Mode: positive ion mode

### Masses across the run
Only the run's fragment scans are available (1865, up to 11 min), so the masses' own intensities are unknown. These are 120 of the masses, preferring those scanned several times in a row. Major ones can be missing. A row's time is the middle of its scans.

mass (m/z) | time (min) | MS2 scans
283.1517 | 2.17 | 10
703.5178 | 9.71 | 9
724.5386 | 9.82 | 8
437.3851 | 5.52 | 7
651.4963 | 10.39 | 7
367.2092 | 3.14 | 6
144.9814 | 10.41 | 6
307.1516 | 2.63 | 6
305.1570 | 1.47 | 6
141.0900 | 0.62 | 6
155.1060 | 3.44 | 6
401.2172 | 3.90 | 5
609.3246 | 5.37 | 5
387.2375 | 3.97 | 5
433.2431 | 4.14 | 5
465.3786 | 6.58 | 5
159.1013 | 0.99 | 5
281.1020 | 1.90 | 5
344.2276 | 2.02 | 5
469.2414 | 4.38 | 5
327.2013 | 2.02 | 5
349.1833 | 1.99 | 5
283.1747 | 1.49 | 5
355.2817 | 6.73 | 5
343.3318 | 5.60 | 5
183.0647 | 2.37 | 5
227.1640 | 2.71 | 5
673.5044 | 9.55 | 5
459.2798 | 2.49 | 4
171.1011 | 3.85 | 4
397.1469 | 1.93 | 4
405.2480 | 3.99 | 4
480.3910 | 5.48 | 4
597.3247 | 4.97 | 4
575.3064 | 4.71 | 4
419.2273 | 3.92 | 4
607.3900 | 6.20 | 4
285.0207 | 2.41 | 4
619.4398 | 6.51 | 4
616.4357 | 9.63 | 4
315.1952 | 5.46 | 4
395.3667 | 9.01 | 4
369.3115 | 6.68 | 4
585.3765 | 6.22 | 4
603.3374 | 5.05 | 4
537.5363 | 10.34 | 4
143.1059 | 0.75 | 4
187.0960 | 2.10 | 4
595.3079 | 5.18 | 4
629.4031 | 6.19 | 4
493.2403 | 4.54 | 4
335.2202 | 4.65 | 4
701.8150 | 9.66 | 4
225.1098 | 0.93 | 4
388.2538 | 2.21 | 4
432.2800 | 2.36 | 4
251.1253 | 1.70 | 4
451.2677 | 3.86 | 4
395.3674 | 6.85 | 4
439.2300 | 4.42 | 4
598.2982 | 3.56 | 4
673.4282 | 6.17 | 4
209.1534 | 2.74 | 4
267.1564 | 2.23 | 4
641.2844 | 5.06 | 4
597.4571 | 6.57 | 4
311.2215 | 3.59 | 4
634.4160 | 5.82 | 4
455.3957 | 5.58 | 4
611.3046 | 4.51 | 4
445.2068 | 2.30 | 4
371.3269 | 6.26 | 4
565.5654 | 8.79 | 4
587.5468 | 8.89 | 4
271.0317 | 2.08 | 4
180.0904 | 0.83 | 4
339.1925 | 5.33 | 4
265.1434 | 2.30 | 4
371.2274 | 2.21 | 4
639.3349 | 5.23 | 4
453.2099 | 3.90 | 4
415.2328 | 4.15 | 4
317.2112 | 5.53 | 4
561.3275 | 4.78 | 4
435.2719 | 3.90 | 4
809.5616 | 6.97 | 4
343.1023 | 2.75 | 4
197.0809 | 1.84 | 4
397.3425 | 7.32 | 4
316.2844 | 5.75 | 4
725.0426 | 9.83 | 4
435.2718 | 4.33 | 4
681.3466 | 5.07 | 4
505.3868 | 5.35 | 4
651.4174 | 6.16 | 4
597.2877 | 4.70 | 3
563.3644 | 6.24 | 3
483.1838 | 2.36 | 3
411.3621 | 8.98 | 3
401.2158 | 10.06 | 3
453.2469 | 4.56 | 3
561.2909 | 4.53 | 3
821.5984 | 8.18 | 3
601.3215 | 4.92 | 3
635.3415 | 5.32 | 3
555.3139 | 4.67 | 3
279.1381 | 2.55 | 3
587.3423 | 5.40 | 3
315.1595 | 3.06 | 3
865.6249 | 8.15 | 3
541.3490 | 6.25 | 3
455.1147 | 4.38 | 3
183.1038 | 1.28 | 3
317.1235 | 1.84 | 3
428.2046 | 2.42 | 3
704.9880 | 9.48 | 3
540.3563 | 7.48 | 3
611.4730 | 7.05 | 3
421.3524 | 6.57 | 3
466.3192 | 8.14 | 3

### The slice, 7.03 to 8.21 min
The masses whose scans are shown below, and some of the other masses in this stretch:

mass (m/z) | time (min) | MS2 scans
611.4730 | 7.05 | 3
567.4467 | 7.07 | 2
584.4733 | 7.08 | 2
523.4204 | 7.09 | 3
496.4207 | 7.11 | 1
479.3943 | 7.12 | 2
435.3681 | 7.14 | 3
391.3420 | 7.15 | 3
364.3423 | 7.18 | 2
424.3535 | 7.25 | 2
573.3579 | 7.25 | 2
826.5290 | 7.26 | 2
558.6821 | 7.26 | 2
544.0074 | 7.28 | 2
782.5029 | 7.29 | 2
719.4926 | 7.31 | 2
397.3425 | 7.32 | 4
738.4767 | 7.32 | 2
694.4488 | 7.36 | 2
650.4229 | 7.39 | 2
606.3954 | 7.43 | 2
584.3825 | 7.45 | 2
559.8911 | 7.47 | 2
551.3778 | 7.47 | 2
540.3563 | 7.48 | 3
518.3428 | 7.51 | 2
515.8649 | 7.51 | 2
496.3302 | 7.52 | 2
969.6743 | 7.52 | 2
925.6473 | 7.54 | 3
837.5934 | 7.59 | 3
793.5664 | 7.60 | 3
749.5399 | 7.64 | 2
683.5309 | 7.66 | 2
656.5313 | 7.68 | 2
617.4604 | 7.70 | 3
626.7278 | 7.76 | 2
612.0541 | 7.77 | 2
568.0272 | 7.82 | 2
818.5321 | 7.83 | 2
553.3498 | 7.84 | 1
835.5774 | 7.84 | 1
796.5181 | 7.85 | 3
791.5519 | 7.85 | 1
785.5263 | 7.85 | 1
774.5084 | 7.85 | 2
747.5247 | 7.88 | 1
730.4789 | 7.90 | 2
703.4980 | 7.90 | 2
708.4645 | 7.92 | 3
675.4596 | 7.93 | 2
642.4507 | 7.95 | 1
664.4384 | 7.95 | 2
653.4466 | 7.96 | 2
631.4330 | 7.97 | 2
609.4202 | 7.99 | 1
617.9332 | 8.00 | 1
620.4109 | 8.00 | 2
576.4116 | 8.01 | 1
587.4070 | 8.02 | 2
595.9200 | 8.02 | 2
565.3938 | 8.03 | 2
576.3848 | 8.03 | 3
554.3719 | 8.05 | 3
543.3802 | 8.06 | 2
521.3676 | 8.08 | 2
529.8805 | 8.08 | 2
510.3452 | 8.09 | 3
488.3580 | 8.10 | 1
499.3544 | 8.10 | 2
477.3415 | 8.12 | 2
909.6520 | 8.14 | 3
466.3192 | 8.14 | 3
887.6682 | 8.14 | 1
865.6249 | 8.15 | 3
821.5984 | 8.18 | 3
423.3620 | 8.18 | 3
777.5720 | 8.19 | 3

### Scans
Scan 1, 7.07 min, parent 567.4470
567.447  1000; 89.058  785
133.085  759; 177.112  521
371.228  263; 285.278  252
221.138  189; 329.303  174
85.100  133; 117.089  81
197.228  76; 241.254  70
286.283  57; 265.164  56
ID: Likely formula C30H62O9 ([M+H]+, ion C30H63O9+).
Structure candidates for C30H62O9 [M+H]+, most likely first: 0.49 CCCCCCCCCCCCCCOCCOCCOCCOCCOCCOCCOCCOCCO | 0.51 something else
Annotated peaks: 133.085 C6H13O3+ | 177.112 C8H17O4+ | 221.138 C10H21O5+ | 265.164 C12H25O6+ | 285.278 C18H37O2+ | 329.303 C20H41O3+ | 371.228 C16H35O9+ | 567.447 C30H63O9+ precursor

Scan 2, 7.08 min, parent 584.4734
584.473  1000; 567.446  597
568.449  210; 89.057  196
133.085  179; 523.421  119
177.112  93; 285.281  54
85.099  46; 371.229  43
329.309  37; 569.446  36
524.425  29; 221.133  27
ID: Comes out with scan 1, and together they fit one molecule, C30H62O9, as [M+H]+ there and [M+NH4]+ here. Tentatively CCCCCCCCCCCCCCOCCOCCOCCOCCOCCOCCOCCOCCO or a related isomer (C30H62O9, [M+NH4]+). This scan alone may not settle the call.
Annotated peaks: 133.085 C6H13O3+ | 177.112 C8H17O4+ | 221.133 C17H17+ | 523.421 C28H59O8+ (loss of C2H7NO) | 567.446 C30H63O9+ (loss of NH3) | 584.473 C30H66NO9+ precursor

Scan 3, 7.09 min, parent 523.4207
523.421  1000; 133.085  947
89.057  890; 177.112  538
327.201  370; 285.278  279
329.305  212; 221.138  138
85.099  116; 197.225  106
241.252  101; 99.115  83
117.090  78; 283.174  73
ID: Likely formula C28H58O8 ([M+H]+, ion C28H59O8+). This scan alone may not settle the call.
Structure candidates for C28H58O8 [M+H]+, most likely first: 0.35 CCCCCCCCCCCCCCOCCOCCOCCOCCOCCOCCOCCO | 0.04 CCCCCCCCOCCOCCOCCOCCOCCOCCOCCOCCCCCC | 0.61 something else
Annotated peaks: 117.090 C6H13O2+ | 197.225 C14H29+ | 241.252 C16H33O+ | 283.174 C12H27O7+ | 285.278 C18H37O2+ | 327.201 C14H31O8+ | 329.305 C20H41O3+ | 523.421 C28H59O8+ precursor

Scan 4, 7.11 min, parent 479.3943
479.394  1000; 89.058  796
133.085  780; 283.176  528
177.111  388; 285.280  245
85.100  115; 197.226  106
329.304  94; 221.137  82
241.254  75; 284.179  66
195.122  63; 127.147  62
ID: Likely formula C26H54O7 ([M+H]+, ion C26H55O7+). This scan alone may not settle the call.
Structure candidates for C26H54O7 [M+H]+, most likely first: 0.18 3,6,9,12,15,18-Hexaoxadotriacontan-1-ol, CCCCCCCCCCCCCCOCCOCCOCCOCCOCCOCCO | 0.03 CCCCCCCCCCOCCOCCOCCOCCOCCOCCCCCCO | 0.79 something else
Annotated peaks: 127.147 C9H19+ | 195.122 C8H19O5+ | 197.226 C14H29+ | 283.176 C12H27O7+ | 329.304 C20H41O3+ | 479.394 C26H55O7+ precursor

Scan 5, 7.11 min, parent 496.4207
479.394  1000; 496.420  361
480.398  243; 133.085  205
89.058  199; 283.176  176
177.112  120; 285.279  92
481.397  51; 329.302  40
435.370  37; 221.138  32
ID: Elutes with scan 4, and the two masses fit one molecule, C26H54O7, as [M+H]+ there and [M+NH4]+ here. Tentatively 3,6,9,12,15,18-Hexaoxadotriacontan-1-ol, CCCCCCCCCCCCCCOCCOCCOCCOCCOCCOCCO or a related isomer (C26H54O7, [M+NH4]+).
Annotated peaks: 283.176 C12H27O7+ | 479.394 C26H55O7+ (loss of NH3) | 496.420 C26H58NO7+ precursor

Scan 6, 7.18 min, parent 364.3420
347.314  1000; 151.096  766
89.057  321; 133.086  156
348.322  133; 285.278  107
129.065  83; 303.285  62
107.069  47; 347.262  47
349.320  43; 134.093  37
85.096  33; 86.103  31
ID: Composition C20H46NO4+; not identified further. Another ion of the same compound would help confirm this.
Annotated peaks: 151.096 C6H15O4+ | 285.278 C18H37O2+ | 347.314 C20H43O4+ (loss of NH3)

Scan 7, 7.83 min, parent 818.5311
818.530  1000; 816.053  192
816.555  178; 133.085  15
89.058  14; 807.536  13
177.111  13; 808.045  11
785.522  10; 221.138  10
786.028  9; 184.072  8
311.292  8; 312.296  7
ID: Ion formula probably C46H77NO9P+. This scan alone may not settle the call.

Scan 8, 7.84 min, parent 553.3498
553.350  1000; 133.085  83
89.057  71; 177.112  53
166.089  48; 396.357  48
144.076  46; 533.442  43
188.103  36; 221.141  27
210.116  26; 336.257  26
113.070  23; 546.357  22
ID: Ion formula probably C32H50NaO6+. This scan alone may not settle the call.

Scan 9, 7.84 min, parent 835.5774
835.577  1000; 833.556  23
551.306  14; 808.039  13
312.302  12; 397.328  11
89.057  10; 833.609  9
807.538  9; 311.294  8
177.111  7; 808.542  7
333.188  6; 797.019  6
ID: Ion formula probably C42H84NaO14+. Another ion of the same compound would help confirm this.

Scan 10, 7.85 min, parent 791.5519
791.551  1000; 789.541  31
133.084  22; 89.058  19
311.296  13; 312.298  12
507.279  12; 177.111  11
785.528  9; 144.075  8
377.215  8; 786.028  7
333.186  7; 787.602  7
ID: Ion formula probably C41H80N2O10P+. This scan alone may not settle the call.

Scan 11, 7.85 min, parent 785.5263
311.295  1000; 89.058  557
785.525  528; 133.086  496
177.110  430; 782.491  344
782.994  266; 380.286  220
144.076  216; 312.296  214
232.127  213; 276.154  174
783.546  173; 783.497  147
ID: Low-mass fragments fit 144.076 C5H10N3O2+, 133.086 C6H13O3+.

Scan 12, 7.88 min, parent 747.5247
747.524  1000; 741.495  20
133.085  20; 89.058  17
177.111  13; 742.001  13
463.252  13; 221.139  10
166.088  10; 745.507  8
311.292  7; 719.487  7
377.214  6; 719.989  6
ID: Ion formula probably C38H76NaO12+. This scan alone may not settle the call.

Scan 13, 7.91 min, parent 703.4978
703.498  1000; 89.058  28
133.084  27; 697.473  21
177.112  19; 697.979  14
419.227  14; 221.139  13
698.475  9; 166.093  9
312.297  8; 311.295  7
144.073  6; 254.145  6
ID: Ion formula probably C36H72NaO11+. This scan alone may not settle the call.

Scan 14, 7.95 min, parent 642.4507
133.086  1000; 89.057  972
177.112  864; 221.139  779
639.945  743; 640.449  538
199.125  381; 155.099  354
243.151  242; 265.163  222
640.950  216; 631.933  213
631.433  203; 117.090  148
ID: Low-mass fragments fit 133.086 C6H13O3+.

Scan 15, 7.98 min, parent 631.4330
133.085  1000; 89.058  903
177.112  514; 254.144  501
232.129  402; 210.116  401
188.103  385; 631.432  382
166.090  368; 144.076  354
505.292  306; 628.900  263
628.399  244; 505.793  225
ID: Low-mass fragments fit 144.076 C5H10N3O2+.

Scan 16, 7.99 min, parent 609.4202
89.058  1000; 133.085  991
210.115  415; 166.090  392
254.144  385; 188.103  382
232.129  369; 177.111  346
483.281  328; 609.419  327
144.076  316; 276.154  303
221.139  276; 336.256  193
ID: Low-mass fragments fit 144.076 C5H10N3O2+.

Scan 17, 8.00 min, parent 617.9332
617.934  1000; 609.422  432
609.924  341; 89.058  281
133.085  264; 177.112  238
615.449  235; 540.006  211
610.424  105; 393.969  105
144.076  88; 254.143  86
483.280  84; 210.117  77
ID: Reads as inorganic or metal-containing ion. This scan alone may not settle the call.

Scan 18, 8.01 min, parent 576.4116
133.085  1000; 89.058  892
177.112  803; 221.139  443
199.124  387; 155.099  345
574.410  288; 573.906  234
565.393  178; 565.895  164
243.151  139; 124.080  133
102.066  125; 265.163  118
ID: No confident match or formula.

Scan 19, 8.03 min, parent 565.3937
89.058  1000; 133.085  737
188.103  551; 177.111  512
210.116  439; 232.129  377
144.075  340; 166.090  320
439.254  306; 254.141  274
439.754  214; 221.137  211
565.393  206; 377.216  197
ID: Unknown.

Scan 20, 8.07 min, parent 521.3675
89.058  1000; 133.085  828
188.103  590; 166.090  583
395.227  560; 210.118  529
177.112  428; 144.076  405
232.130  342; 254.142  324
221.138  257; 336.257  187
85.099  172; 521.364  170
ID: Low-mass fragments fit 144.076 C5H10N3O2+.

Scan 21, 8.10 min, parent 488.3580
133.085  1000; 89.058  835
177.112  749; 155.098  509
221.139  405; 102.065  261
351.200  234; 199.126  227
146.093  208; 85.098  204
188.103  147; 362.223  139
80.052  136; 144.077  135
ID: Low-mass fragments fit 144.077 C5H10N3O2+, 102.065 C3H8N3O+.

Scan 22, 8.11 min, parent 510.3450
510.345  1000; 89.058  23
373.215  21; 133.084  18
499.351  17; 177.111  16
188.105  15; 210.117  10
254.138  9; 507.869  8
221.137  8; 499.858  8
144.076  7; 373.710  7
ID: Ion formula probably C25H54NO5P2+. This scan alone may not settle the call.

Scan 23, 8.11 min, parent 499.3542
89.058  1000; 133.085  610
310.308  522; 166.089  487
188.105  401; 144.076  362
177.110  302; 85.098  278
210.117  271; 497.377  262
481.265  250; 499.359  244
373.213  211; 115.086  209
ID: Low-mass fragments fit 144.076 C5H10N3O2+, 115.086 C5H11N2O+.

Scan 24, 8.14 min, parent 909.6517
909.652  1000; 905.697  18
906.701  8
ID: Ion formula probably C46H94NaO15+. Another ion of the same compound would help confirm this.

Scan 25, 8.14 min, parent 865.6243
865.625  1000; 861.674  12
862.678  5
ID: Ion formula probably C44H90NaO14+. Another ion of the same compound would help confirm this.

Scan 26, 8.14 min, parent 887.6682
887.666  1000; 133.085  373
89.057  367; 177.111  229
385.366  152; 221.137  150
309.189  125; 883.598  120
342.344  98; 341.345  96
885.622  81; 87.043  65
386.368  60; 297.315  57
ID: Ion formula probably C46H95O15+. Another ion of the same compound would help confirm this.

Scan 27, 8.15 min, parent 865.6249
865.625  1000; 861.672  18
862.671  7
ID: Ion formula probably C44H90NaO14+. Another ion of the same compound would help confirm this.

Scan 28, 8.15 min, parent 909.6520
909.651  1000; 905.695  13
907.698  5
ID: Ion formula probably C46H94NaO15+. Another ion of the same compound would help confirm this.

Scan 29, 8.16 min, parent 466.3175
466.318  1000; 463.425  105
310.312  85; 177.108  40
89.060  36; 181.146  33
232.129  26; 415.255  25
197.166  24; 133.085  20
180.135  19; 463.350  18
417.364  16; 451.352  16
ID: Ion formula probably C26H44NO6+. The call may need more than this one scan.

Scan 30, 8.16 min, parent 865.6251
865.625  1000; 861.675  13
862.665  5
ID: Ion formula probably C44H90NaO14+. Another ion of the same compound would help confirm this.

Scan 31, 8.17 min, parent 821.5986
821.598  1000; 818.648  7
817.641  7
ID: Ion formula probably C42H86NaO13+. Another ion of the same compound would help confirm this.

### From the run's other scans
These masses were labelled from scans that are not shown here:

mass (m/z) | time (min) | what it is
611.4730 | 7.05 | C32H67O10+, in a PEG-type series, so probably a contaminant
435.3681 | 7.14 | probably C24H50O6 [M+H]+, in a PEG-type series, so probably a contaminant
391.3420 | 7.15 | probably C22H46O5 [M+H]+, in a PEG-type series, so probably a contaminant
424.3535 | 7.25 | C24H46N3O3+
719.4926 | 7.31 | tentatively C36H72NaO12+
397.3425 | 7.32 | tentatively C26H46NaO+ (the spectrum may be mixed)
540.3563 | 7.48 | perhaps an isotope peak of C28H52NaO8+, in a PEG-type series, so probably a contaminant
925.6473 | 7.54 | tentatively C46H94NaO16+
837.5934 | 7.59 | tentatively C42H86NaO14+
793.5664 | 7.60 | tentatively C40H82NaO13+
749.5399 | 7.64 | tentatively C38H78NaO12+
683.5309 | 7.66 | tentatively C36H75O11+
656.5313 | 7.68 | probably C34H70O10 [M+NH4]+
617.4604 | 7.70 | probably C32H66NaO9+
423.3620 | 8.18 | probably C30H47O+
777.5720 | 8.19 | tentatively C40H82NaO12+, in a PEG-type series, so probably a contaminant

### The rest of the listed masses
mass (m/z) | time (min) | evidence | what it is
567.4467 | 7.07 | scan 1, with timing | probably [M+H]+ of the molecule that gives 584.4733 (tentatively CCCCCCCCCCCCCCOCCOCCOCCOCCOCCOCCOCCOCCO or an isomer), usually a lab contaminant
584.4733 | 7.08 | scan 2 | tentatively CCCCCCCCCCCCCCOCCOCCOCCOCCOCCOCCOCCOCCO or an isomer, C30H62O9 [M+NH4]+, usually a lab contaminant
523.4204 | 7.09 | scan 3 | probably C28H58O8 [M+H]+, in a PEG-type series, so probably a contaminant
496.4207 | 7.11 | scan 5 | tentatively 3,6,9,12,15,18-Hexaoxadotriacontan-1-ol or an isomer, C26H54O7 [M+NH4]+, usually a lab contaminant
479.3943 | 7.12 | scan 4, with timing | probably [M+H]+ of the molecule that gives 496.4207 (tentatively 3,6,9,12,15,18-Hexaoxadotriacontan-1-ol or an isomer), usually a lab contaminant
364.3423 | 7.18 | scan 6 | probably C20H46NO4+
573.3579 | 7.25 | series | likely an ethoxylated polymer, in a series 44.026 Da apart in neutral mass
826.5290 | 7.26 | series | likely an ethoxylated polymer, in a series 44.026 Da apart in neutral mass
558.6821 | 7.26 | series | likely an ethoxylated polymer, in a series 44.026 Da apart in neutral mass
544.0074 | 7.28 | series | likely an ethoxylated polymer, in a series 44.026 Da apart in neutral mass
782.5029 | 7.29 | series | likely an ethoxylated polymer, in a series 44.026 Da apart in neutral mass
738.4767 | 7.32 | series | likely an ethoxylated polymer, in a series 44.026 Da apart in neutral mass
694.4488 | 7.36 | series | likely an ethoxylated polymer, in a series 44.026 Da apart in neutral mass
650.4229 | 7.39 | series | likely an ethoxylated polymer, in a series 44.026 Da apart in neutral mass
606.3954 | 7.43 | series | likely an ethoxylated polymer, in a series 44.026 Da apart in neutral mass
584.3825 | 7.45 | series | likely an ethoxylated polymer, in a series 44.026 Da apart in neutral mass
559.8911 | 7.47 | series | likely an ethoxylated polymer, in a series 44.026 Da apart in neutral mass
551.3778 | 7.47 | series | likely an ethoxylated polymer, in a series 44.026 Da apart in neutral mass
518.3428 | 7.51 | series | likely an ethoxylated polymer, in a series 44.026 Da apart in neutral mass
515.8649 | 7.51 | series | likely an ethoxylated polymer, in a series 44.026 Da apart in neutral mass
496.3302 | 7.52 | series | likely an ethoxylated polymer, in a series 44.026 Da apart in neutral mass
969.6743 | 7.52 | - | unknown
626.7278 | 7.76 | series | likely an ethoxylated polymer, in a series 44.026 Da apart in neutral mass
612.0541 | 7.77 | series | likely an ethoxylated polymer, in a series 44.026 Da apart in neutral mass
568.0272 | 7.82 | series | likely an ethoxylated polymer, in a series 44.026 Da apart in neutral mass
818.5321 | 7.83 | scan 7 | tentatively C46H77NO9P+, in a PEG-type series, so probably a contaminant
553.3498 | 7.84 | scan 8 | tentatively C32H50NaO6+, in a PEG-type series, so probably a contaminant
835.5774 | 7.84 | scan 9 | tentatively C42H84NaO14+
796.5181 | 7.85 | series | likely an ethoxylated polymer, in a series 44.026 Da apart in neutral mass
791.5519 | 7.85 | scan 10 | tentatively C41H80N2O10P+
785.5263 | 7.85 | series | likely an ethoxylated polymer, in a series 44.026 Da apart in neutral mass
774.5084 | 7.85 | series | likely an ethoxylated polymer, in a series 44.026 Da apart in neutral mass
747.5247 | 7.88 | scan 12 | tentatively C38H76NaO12+
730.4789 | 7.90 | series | likely an ethoxylated polymer, in a series 44.026 Da apart in neutral mass
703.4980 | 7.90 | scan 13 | tentatively C36H72NaO11+
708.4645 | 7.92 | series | likely an ethoxylated polymer, in a series 44.026 Da apart in neutral mass
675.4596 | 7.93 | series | likely an ethoxylated polymer, in a series 44.026 Da apart in neutral mass
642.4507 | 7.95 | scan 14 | unknown
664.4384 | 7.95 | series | likely an ethoxylated polymer, in a series 44.026 Da apart in neutral mass
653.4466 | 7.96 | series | likely an ethoxylated polymer, in a series 44.026 Da apart in neutral mass
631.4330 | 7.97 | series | likely an ethoxylated polymer, in a series 44.026 Da apart in neutral mass
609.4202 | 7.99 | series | likely an ethoxylated polymer, in a series 44.026 Da apart in neutral mass
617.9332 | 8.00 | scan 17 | probably an inorganic or metal-containing ion, in a PEG-type series, so probably a contaminant
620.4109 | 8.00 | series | likely an ethoxylated polymer, in a series 44.026 Da apart in neutral mass
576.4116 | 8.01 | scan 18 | unknown
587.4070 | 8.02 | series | likely an ethoxylated polymer, in a series 44.026 Da apart in neutral mass
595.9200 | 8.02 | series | likely an ethoxylated polymer, in a series 44.026 Da apart in neutral mass
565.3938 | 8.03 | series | likely an ethoxylated polymer, in a series 44.026 Da apart in neutral mass
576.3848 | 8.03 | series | likely an ethoxylated polymer, in a series 44.026 Da apart in neutral mass
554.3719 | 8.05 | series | likely an ethoxylated polymer, in a series 44.026 Da apart in neutral mass
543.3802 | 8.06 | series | likely an ethoxylated polymer, in a series 44.026 Da apart in neutral mass
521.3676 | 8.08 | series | likely an ethoxylated polymer, in a series 44.026 Da apart in neutral mass
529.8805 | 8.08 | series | likely an ethoxylated polymer, in a series 44.026 Da apart in neutral mass
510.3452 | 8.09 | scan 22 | tentatively C25H54NO5P2+, in a PEG-type series, so probably a contaminant
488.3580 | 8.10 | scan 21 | unknown
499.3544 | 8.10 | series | likely an ethoxylated polymer, in a series 44.026 Da apart in neutral mass
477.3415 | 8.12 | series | likely an ethoxylated polymer, in a series 44.026 Da apart in neutral mass
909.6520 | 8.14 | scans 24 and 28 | tentatively C46H94NaO15+, in a PEG-type series, so probably a contaminant
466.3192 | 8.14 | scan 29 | tentatively C26H44NO6+, in a PEG-type series, so probably a contaminant
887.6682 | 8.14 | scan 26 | tentatively C46H95O15+
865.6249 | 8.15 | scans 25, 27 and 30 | tentatively C44H90NaO14+, in a PEG-type series, so probably a contaminant
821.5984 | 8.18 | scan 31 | tentatively C42H86NaO13+, in a PEG-type series, so probably a contaminant

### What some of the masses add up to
- At 7.08 min, 2 masses probably come from one molecule, tentatively CCCCCCCCCCCCCCOCCOCCOCCOCCOCCOCCOCCOCCO or an isomer (C30H62O9), usually a lab contaminant: 584.4733 [M+NH4]+ and 567.4467 [M+H]+.
- At 7.11 min, 2 masses probably come from one molecule, tentatively 3,6,9,12,15,18-Hexaoxadotriacontan-1-ol or an isomer (C26H54O7), usually a lab contaminant: 496.4207 [M+NH4]+ and 479.3943 [M+H]+.